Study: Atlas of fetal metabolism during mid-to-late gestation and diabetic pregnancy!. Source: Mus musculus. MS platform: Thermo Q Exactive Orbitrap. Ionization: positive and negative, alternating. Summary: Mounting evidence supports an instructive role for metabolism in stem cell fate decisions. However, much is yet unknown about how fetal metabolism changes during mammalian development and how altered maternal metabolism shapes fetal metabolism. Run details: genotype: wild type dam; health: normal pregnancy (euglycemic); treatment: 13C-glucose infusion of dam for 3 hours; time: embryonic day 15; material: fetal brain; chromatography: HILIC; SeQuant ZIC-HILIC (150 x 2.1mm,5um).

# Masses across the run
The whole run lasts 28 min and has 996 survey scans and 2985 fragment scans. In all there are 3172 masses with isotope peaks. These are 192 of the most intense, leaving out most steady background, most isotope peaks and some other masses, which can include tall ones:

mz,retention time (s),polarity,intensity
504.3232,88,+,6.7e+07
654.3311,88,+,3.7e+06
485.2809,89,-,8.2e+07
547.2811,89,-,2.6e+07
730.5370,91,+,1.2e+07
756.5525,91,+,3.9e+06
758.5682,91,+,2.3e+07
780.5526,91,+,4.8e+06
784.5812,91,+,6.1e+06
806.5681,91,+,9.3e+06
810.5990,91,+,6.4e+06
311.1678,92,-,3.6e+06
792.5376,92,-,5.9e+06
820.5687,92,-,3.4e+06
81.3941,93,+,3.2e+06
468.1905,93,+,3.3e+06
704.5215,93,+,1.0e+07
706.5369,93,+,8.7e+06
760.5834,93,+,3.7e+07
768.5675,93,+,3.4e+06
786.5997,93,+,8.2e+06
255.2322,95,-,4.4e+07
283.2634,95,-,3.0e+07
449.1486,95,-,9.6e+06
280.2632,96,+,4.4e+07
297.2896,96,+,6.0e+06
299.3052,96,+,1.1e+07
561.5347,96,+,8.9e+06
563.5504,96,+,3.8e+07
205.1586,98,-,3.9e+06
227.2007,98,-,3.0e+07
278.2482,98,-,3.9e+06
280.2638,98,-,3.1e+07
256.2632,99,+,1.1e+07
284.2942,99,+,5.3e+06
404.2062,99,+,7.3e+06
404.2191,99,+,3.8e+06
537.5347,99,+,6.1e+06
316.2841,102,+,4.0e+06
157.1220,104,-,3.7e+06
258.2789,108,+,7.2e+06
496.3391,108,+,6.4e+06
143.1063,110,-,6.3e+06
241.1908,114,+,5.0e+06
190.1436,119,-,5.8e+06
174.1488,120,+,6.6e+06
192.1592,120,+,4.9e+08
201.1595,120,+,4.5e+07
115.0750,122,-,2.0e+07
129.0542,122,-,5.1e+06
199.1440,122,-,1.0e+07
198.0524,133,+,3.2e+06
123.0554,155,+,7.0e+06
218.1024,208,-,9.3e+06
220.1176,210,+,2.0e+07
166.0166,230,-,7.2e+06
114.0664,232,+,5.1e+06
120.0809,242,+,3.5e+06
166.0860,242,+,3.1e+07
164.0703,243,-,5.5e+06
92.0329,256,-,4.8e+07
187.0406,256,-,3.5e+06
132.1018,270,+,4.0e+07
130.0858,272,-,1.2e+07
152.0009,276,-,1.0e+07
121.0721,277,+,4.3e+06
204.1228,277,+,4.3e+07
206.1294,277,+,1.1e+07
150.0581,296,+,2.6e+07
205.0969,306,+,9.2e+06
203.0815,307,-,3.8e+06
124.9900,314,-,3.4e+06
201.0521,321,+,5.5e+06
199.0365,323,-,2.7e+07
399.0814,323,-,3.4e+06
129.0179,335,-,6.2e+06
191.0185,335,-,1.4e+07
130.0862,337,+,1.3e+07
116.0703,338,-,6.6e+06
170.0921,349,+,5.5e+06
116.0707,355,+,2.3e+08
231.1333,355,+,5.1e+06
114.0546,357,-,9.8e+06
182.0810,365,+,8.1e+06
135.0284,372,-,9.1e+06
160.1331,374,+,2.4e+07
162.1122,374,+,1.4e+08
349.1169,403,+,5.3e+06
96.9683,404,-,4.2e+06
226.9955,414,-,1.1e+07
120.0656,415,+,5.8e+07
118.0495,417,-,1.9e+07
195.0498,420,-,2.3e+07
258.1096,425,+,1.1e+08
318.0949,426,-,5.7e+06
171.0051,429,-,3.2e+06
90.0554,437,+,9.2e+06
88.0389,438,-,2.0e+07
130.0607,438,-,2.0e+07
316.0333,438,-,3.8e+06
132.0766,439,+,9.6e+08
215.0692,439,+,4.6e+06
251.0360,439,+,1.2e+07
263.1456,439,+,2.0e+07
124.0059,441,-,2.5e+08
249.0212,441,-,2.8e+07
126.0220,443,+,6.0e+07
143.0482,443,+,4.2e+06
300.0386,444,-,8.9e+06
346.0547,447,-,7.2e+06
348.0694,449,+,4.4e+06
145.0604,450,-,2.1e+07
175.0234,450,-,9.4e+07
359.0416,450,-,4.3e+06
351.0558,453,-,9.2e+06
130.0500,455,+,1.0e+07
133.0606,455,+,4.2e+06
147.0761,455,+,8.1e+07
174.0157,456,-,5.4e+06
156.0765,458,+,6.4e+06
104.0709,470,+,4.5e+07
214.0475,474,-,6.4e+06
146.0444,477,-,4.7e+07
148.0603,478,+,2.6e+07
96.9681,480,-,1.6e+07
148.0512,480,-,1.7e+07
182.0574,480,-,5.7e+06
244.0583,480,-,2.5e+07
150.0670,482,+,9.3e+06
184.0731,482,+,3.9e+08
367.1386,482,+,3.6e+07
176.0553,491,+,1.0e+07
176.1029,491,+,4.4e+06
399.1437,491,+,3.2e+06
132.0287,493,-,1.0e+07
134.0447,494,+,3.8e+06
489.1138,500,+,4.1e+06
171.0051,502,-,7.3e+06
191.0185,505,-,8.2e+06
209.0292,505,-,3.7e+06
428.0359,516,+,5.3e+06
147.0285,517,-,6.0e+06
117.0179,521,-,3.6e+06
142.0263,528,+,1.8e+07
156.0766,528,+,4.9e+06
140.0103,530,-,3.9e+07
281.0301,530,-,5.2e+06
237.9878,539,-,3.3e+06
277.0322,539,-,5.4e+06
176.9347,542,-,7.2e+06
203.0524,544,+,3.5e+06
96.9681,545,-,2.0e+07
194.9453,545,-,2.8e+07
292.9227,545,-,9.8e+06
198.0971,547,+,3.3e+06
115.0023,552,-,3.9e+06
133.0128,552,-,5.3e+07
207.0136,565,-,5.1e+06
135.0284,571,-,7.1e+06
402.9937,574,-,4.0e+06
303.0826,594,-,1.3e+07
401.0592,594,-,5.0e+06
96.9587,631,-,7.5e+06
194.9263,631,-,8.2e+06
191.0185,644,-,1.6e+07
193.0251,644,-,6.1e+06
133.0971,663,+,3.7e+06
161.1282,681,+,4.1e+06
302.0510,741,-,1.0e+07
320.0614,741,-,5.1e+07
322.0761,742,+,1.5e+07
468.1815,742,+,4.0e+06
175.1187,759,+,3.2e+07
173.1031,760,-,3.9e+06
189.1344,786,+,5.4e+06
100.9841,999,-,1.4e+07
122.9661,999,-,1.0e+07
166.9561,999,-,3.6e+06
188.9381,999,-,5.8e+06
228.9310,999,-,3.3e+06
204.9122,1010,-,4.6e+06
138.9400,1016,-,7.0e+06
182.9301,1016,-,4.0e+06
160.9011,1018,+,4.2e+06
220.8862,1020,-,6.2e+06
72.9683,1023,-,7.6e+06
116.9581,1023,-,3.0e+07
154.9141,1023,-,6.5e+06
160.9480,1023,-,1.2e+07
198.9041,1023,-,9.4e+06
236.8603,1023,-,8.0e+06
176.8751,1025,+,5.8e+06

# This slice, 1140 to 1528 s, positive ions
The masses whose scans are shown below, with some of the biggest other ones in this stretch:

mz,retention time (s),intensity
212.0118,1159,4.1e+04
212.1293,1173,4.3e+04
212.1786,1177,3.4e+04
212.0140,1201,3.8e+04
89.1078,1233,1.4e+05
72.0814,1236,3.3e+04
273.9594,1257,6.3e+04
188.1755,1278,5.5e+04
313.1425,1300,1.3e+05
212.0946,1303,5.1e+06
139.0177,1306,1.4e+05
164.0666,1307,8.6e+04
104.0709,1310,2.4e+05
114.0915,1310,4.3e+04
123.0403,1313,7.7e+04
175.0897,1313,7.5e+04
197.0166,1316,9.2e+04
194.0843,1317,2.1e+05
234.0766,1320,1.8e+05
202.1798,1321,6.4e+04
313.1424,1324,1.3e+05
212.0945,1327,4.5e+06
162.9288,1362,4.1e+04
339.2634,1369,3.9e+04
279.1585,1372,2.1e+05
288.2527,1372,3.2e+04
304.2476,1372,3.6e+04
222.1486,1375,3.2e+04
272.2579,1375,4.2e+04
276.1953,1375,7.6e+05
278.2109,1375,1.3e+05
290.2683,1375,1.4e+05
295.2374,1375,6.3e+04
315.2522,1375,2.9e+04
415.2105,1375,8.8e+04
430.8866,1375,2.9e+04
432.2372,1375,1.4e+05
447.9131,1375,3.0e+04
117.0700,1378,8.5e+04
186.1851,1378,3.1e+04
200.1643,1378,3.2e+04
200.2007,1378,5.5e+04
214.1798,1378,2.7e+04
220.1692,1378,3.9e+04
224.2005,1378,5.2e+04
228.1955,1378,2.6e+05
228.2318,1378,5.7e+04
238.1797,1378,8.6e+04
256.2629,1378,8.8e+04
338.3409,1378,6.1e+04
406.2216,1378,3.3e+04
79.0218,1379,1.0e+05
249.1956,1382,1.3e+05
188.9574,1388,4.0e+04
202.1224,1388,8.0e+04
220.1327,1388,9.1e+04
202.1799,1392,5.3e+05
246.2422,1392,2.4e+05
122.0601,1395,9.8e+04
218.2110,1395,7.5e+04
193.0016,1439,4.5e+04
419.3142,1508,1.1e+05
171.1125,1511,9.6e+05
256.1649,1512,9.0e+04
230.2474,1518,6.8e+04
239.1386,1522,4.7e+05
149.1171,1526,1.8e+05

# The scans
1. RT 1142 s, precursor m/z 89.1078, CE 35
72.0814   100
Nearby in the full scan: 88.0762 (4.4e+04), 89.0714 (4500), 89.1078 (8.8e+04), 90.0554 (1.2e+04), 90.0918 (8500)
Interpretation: [M+H]+ of C4H12N2, probably Putrescine, NCCCCN. This scan alone may not settle the call. (p = 0.83).
Annotated peaks:
72.0814 C4H10N+ (loss of NH3)
Candidates for C4H12N2 [M+H]+, with the chance of each:
Putrescine, NCCCCN (0.83)
not listed (0.17)

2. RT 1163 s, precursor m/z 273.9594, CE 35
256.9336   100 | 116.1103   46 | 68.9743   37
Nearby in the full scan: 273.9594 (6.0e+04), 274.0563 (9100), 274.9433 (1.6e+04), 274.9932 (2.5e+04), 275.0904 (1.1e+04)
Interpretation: Ion formula probably C6H5KNO9+. This scan alone may not settle the call. (p = 0.80).
Annotated peaks:
68.9743 CH2KO+

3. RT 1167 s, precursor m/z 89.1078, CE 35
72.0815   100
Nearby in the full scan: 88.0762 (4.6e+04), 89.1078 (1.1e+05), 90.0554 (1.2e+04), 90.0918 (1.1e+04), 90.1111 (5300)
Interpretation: [M+H]+ of C4H12N2, probably Putrescine, NCCCCN. This scan alone may not settle the call. (p = 0.83).
Annotated peaks:
72.0815 C4H10N+ (loss of NH3)
Candidates for C4H12N2 [M+H]+, with the chance of each:
Putrescine, NCCCCN (0.83)
not listed (0.17)

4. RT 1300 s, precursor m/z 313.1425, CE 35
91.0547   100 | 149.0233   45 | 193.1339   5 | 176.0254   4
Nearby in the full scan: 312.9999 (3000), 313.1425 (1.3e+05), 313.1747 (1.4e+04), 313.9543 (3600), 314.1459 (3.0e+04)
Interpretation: [M+H]+ of C19H20O4; probably Benzyl butyl phthalate, CCCCOC(=O)c1ccccc1C(=O)OCc1ccccc1 or a near isomer. (p = 0.86).
Annotated peaks:
149.0233 C8H5O3+ (loss of C11H16O)
91.0547 C7H7+

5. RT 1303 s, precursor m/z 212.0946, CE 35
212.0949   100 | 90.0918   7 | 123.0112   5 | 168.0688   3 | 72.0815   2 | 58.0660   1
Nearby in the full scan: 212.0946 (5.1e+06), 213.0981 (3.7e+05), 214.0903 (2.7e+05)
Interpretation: Composition C7H18NO4S+; not identified further. (p = 1.00).
Annotated peaks:
212.0949 precursor
168.0688 C5H14NO3S+ (loss of C2H4O)
123.0112 C3H7O3S+ (loss of C4H11NO)
90.0918 C4H12NO+ (loss of C3H6O3S)
72.0815 C4H10N+ (loss of C3H8O4S)
58.0660 C3H8N+ (loss of C4H10O4S)

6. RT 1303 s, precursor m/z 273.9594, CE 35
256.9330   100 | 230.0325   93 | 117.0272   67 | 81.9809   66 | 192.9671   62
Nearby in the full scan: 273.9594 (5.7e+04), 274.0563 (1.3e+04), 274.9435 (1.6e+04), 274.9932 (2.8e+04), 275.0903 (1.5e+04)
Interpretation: Ion formula probably C5H6ClN5NaOS2+. This scan alone may not settle the call. Some main peaks are unassigned, so the spectrum may be mixed.

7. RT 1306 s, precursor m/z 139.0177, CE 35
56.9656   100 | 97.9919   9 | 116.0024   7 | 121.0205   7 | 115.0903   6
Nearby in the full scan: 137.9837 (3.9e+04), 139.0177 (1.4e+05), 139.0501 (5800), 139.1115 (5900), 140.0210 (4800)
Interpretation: Reads as calcium adduct ion (CaC4H7N2O+). This scan alone may not settle the call. (p = 0.90)

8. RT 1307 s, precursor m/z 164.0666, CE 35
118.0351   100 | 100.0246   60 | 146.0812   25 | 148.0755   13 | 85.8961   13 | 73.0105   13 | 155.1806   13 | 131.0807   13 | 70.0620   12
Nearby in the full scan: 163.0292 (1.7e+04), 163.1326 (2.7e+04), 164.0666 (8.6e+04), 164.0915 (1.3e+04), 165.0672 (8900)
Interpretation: Reads as magnesium adduct ion (MgC6H10N3O+). (p = 0.65)

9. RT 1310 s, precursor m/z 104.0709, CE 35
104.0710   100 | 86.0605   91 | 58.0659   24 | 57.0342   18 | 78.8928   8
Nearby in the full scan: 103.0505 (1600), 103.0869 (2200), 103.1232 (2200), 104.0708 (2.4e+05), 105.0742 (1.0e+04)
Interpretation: Tentatively 3-aminoisobutanoic acid, CC(CN)C(=O)O (C4H9NO2, [M+H]+). (p = 0.62).
Annotated peaks:
104.0710 precursor
86.0605 C4H8NO+ (loss of H2O)
58.0659 C3H8N+ (loss of CH2O2)
57.0342 C3H5O+ (loss of CH5NO)
Candidates for C4H9NO2 [M+H]+, with the chance of each:
3-aminoisobutanoic acid, CC(CN)C(=O)O (0.62)
not listed (0.38)

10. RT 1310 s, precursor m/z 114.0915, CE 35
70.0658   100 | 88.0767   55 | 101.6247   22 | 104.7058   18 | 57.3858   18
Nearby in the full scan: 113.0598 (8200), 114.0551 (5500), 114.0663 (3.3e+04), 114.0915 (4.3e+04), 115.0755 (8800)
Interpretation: C6H12NO+; most likely C6H11NO as [M+H]+. No structure assigned. (p = 0.86).
Annotated peaks:
88.0767 C4H10NO+ (loss of C2H2)
70.0658 C4H8N+ (loss of C2H4O)
Candidates for C6H13NO2 [M+H-H2O]+, with the chance of each:
4-(2-Hydroxyethyl)morpholine, OCCN1CCOCC1 (0.16)
not listed (0.84)

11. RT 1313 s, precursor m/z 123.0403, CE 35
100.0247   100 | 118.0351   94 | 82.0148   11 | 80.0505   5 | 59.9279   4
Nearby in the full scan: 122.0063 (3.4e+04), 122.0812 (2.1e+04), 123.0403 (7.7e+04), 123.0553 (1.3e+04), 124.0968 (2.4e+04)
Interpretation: Reads as magnesium adduct ion (MgC4H7N2O+). (p = 0.90)

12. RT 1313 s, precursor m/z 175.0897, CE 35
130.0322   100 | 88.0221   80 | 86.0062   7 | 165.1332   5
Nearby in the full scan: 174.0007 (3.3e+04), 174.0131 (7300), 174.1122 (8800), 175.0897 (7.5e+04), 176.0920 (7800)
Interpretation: Tentatively N,N-dimethylmorpholine-4-carbothioamide, CN(C)C(=S)N1CCOCC1 (C7H14N2OS, [M+H]+). (p = 0.59).
Annotated peaks:
130.0322 C5H8NOS+ (loss of C2H7N)
88.0221 C3H6NS+ (loss of C4H9NO)
86.0062 C3H4NS+ (loss of C4H11NO)
Candidates for C7H14N2OS [M+H]+, with the chance of each:
N,N-dimethylmorpholine-4-carbothioamide, CN(C)C(=S)N1CCOCC1 (0.59)
not listed (0.41)

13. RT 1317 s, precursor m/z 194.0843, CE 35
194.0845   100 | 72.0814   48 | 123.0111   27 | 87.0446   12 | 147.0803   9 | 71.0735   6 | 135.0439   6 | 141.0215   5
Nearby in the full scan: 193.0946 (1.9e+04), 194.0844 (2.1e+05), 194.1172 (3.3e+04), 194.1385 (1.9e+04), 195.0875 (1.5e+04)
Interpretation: C7H16NO3S+; most likely C7H17NO4S as [M+H-H2O]+. No structure assigned. This scan alone may not settle the call. (p = 0.71).
Annotated peaks:
194.0845 precursor
123.0111 C3H7O3S+ (loss of C4H9N)
87.0446 C4H7O2+ (loss of C3H9NOS)
72.0814 C4H10N+ (loss of C3H6O3S)
Candidates for C7H17NO4S [M+H-H2O]+, with the chance of each:
3-[2-hydroxypropyl(methyl)amino]propane-1-sulfonic acid, CC(O)CN(C)CCCS(=O)(=O)O (0.32)
not listed (0.68)

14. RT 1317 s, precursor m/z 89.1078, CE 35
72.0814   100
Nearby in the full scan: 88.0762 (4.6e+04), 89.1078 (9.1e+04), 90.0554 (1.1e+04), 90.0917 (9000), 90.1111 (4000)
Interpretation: Ion formula probably C4H13N2+. (p = 0.85).
Annotated peaks:
72.0814 C4H10N+ (loss of NH3)
Candidates for C4H12N2 [M+H]+, with the chance of each:
Putrescine, NCCCCN (0.07)
1,1-Dimethylethylenediamine, CN(C)CCN (0.03)
not listed (0.90)

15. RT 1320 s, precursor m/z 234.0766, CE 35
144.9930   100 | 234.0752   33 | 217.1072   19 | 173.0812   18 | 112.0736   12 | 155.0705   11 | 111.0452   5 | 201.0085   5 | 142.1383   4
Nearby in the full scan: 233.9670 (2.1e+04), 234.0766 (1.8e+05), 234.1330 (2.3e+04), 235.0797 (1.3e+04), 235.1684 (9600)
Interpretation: Tentatively C[N+](C)(CCO)CCCS(=O)(=O)[O-] (C7H17NO4S, [M+Na]+). (p = 0.59).
Annotated peaks:
234.0752 precursor
144.9930 C3H6NaO3S+ (loss of C4H11NO)
112.0736 C4H11NNaO+ (loss of C3H6O3S)
Candidates for C7H17NO4S [M+Na]+, with the chance of each:
C[N+](C)(CCO)CCCS(=O)(=O)[O-] (0.59)
not listed (0.41)

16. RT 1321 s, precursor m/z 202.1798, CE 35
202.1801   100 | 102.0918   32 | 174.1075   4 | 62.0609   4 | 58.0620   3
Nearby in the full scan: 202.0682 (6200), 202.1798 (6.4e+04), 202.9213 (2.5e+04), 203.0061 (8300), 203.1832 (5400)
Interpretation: Tentatively 4-Hydroxy-1-(2-hydroxyethyl)-2,2,6,6-tetramethylpiperidine, CC1(C)CC(O)CC(C)(C)N1CCO (C11H23NO2, [M+H]+). (p = 0.65).
Annotated peaks:
202.1801 precursor
102.0918 C5H12NO+ (loss of C6H12O)
62.0609 C2H8NO+ (loss of C9H16O)
Candidates for C11H23NO2 [M+H]+, with the chance of each:
4-Hydroxy-1-(2-hydroxyethyl)-2,2,6,6-tetramethylpiperidine, CC1(C)CC(O)CC(C)(C)N1CCO (0.65)
not listed (0.35)

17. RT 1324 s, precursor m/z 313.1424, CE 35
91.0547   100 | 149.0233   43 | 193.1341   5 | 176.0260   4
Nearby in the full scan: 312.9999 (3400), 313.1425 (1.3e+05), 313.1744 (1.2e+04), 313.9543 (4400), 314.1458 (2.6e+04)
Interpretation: [M+H]+ of C19H20O4; probably Benzyl butyl phthalate, CCCCOC(=O)c1ccccc1C(=O)OCc1ccccc1 or a near isomer. (p = 0.86).
Annotated peaks:
149.0233 C8H5O3+ (loss of C11H16O)
91.0547 C7H7+

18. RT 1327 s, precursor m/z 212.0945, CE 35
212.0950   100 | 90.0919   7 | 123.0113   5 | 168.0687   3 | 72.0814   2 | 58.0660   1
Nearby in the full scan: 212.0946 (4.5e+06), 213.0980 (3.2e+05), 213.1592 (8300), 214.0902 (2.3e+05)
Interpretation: Composition C7H18NO4S+; not identified further. (p = 1.00).
Annotated peaks:
212.0950 precursor
168.0687 C5H14NO3S+ (loss of C2H4O)
123.0113 C3H7O3S+ (loss of C4H11NO)
90.0919 C4H12NO+ (loss of C3H6O3S)
72.0814 C4H10N+ (loss of C3H8O4S)
58.0660 C3H8N+ (loss of C4H10O4S)

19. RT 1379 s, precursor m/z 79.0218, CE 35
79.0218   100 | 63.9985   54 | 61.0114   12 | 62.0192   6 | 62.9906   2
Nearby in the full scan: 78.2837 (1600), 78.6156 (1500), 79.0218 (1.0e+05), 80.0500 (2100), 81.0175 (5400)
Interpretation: [M+H]+ of C2H6OS; probably Dimethyl sulfoxide, C[S+](C)[O-] or a near isomer. (p = 0.87).
Annotated peaks:
79.0218 precursor
61.0114 C2H5S+ (loss of H2O)
Candidates for C2H6OS [M+H]+, with the chance of each:
Dimethyl sulfoxide, C[S+](C)[O-] (0.45)
not listed (0.55)

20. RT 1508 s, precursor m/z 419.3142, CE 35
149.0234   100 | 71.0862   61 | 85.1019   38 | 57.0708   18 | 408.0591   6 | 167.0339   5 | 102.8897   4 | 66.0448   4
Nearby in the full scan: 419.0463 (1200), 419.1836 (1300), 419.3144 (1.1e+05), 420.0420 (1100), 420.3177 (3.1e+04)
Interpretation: Level 4: C26H43O4+.
Annotated peaks:
167.0339 C8H7O4+
149.0234 C8H5O3+
85.1019 C6H13+
71.0862 C5H11+
57.0708 C4H9+

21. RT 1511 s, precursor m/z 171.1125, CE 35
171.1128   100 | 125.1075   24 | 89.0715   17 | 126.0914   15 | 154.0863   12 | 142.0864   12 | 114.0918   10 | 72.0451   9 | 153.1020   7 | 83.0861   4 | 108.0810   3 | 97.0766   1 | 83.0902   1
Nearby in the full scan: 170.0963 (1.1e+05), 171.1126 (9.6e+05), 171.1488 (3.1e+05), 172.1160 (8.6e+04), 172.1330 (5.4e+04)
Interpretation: Composition C8H15N2O2+; not identified further. (p = 0.99).
Annotated peaks:
171.1128 precursor
154.0863 C8H12NO2+ (loss of NH3)
153.1020 C8H13N2O+ (loss of H2O)
142.0864 C7H12NO2+ (loss of CH3N)
126.0914 C7H12NO+ (loss of CH3NO)
125.1075 C7H13N2+ (loss of CH2O2)
114.0918 C6H12NO+ (loss of C2H3NO)
108.0810 C7H10N+ (loss of CH5NO2)
89.0715 C3H9N2O+ (loss of C5H6O)
83.0861 C6H11+ (loss of C2H4N2O2)
72.0451 C3H6NO+ (loss of C5H9NO)
Candidates for C8H14N2O2 [M+H]+, with the chance of each:
1,5-diazecane-2,6-dione, O=C1CCCCNC(=O)CCN1 (0.10)
not listed (0.90)

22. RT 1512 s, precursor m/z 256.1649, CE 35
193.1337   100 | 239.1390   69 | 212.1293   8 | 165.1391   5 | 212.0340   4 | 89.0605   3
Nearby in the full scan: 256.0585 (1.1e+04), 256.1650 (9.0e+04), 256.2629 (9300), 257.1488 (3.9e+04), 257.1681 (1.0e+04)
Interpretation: C12H22N3O3+; most likely C12H18N2O3 as [M+NH4]+. No structure assigned. (p = 0.94).
Annotated peaks:
239.1390 C12H19N2O3+ (loss of NH3)
212.1293 C11H18NO3+ (loss of CH4N2)
193.1337 C11H17N2O+ (loss of CH5NO2)
165.1391 C10H17N2+ (loss of C2H5NO3)

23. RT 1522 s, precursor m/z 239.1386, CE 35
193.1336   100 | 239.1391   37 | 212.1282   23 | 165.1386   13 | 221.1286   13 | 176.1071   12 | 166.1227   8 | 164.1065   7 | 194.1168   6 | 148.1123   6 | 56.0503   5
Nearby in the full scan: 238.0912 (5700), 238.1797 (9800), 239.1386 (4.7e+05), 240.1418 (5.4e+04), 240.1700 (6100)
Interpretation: Composition C12H19N2O3+; not identified further. (p = 0.98).
Annotated peaks:
239.1391 precursor
221.1286 C12H17N2O2+ (loss of H2O)
212.1282 C11H18NO3+ (loss of HCN)
194.1168 C11H16NO2+ (loss of CH3NO)
193.1336 C11H17N2O+ (loss of CH2O2)
176.1071 C11H14NO+ (loss of CH5NO2)
166.1227 C10H16NO+ (loss of C2H3NO2)
165.1386 C10H17N2+ (loss of C2H2O3)
164.1065 C10H14NO+ (loss of C2H5NO2)
148.1123 C10H14N+ (loss of C2H5NO3)
56.0503 C3H6N+ (loss of C9H13NO3)
Candidates for C12H18N2O3 [M+H]+, with the chance of each:
O=C(O)C1C2CNCC(C2)C2CCCC(=O)N21 (0.04)
2-amino-6-(2-formyl-5-methylpyrrol-1-yl)hexanoic acid, Cc1ccc(C=O)n1CCCCC(N)C(=O)O (in silico) (0.04)
O=C(O)C1CC2(CN1)CC1(CCCC1)NC2=O (0.03)
not listed (0.89)

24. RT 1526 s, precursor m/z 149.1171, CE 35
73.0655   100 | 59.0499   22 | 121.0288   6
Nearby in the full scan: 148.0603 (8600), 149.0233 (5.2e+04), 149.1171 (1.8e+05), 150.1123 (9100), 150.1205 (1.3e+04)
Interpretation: C7H17O3+; most likely C7H16O3 as [M+H]+. No structure assigned. (p = 0.98).
Annotated peaks:
73.0655 C4H9O+ (loss of C3H8O2)
59.0499 C3H7O+ (loss of C4H10O2)
Candidates for C7H16O3 [M+H]+, with the chance of each:
1-(1-methoxypropan-2-yloxy)propan-2-ol, COCC(C)OCC(C)O (0.21)
2-(2-methoxypropoxy)propan-1-ol, COC(C)COC(C)CO (0.03)
not listed (0.76)

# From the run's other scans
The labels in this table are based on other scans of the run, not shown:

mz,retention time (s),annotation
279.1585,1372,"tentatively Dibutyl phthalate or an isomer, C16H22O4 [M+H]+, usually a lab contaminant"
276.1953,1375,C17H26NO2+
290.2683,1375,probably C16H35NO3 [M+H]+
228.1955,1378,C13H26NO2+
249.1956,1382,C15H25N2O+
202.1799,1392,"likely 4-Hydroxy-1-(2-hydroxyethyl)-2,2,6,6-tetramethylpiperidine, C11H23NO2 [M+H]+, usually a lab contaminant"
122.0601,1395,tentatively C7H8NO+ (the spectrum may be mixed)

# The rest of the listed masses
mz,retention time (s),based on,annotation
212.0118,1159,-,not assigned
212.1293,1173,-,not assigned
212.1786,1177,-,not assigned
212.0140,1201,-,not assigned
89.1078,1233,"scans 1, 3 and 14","likely Putrescine, C4H12N2 [M+H]+"
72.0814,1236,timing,probably [M+H-NH3]+ of the molecule that gives 89.1078 (likely Putrescine)
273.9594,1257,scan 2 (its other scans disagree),tentatively C6H5KNO9+
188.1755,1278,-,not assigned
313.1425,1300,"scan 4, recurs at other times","likely Benzyl butyl phthalate or an isomer, C19H20O4 [M+H]+, usually a lab contaminant (perhaps background, or a peak's tail)"
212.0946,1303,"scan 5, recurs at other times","C7H18NO4S+ (perhaps background, or a peak's tail)"
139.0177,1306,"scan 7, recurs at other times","probably a calcium adduct ion (perhaps background, or a peak's tail)"
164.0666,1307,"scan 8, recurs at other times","probably a magnesium adduct ion (perhaps background, or a peak's tail)"
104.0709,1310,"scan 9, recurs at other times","tentatively 3-aminoisobutanoic acid, C4H9NO2 [M+H]+ (perhaps background, or a peak's tail)"
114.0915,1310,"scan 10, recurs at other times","probably C6H11NO [M+H]+ (perhaps background, or a peak's tail)"
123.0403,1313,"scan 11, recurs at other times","probably a magnesium adduct ion (perhaps background, or a peak's tail)"
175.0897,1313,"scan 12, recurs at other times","tentatively N,N-dimethylmorpholine-4-carbothioamide, C7H14N2OS [M+H]+ (perhaps background, or a peak's tail)"
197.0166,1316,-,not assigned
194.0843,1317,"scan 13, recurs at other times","probably C7H17NO4S [M+H-H2O]+ (perhaps background, or a peak's tail)"
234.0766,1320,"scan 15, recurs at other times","tentatively C[N+](C)(CCO)CCCS(=O)(=O)[O-], C7H17NO4S [M+Na]+, usually a lab contaminant (perhaps background, or a peak's tail)"
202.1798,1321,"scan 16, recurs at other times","tentatively 4-Hydroxy-1-(2-hydroxyethyl)-2,2,6,6-tetramethylpiperidine, C11H23NO2 [M+H]+, usually a lab contaminant (perhaps background, or a peak's tail)"
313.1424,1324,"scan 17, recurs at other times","likely Benzyl butyl phthalate or an isomer, C19H20O4 [M+H]+, usually a lab contaminant (perhaps background, or a peak's tail)"
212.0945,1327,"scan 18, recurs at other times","C7H18NO4S+ (perhaps background, or a peak's tail)"
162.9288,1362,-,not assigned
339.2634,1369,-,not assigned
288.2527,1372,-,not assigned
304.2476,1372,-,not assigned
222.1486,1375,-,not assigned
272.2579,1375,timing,probably [M+H-H2O]+ of the molecule that gives 290.2683 (C16H35NO3)
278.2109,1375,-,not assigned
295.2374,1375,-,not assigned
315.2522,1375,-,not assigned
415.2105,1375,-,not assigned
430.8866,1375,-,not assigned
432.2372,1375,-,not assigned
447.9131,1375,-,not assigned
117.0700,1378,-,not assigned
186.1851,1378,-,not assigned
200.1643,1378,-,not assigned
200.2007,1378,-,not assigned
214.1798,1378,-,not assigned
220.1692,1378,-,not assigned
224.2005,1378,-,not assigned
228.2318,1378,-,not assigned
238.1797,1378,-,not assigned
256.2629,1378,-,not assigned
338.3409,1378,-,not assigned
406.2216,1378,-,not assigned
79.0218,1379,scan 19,"likely Dimethyl sulfoxide or an isomer, C2H6OS [M+H]+, usually a lab contaminant"
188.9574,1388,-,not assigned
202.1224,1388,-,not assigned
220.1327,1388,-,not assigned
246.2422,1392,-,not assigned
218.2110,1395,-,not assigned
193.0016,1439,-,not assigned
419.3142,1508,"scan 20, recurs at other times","C26H43O4+ (perhaps background, or a peak's tail)"
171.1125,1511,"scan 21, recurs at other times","C8H15N2O2+ (perhaps background, or a peak's tail)"
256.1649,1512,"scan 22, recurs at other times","probably C12H18N2O3 [M+NH4]+ (perhaps background, or a peak's tail)"
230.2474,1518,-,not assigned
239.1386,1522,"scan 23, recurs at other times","C12H19N2O3+ (perhaps background, or a peak's tail)"
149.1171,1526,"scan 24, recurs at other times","probably C7H16O3 [M+H]+ (perhaps background, or a peak's tail)"

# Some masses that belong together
- At 1233 s, 2 masses probably come from one molecule, likely Putrescine (C4H12N2): 89.1078 [M+H]+ and 72.0814 [M+H-NH3]+.
- At 1375 s, 2 masses probably come from one molecule, C16H35NO3: 290.2683 [M+H]+ and 272.2579 [M+H-H2O]+.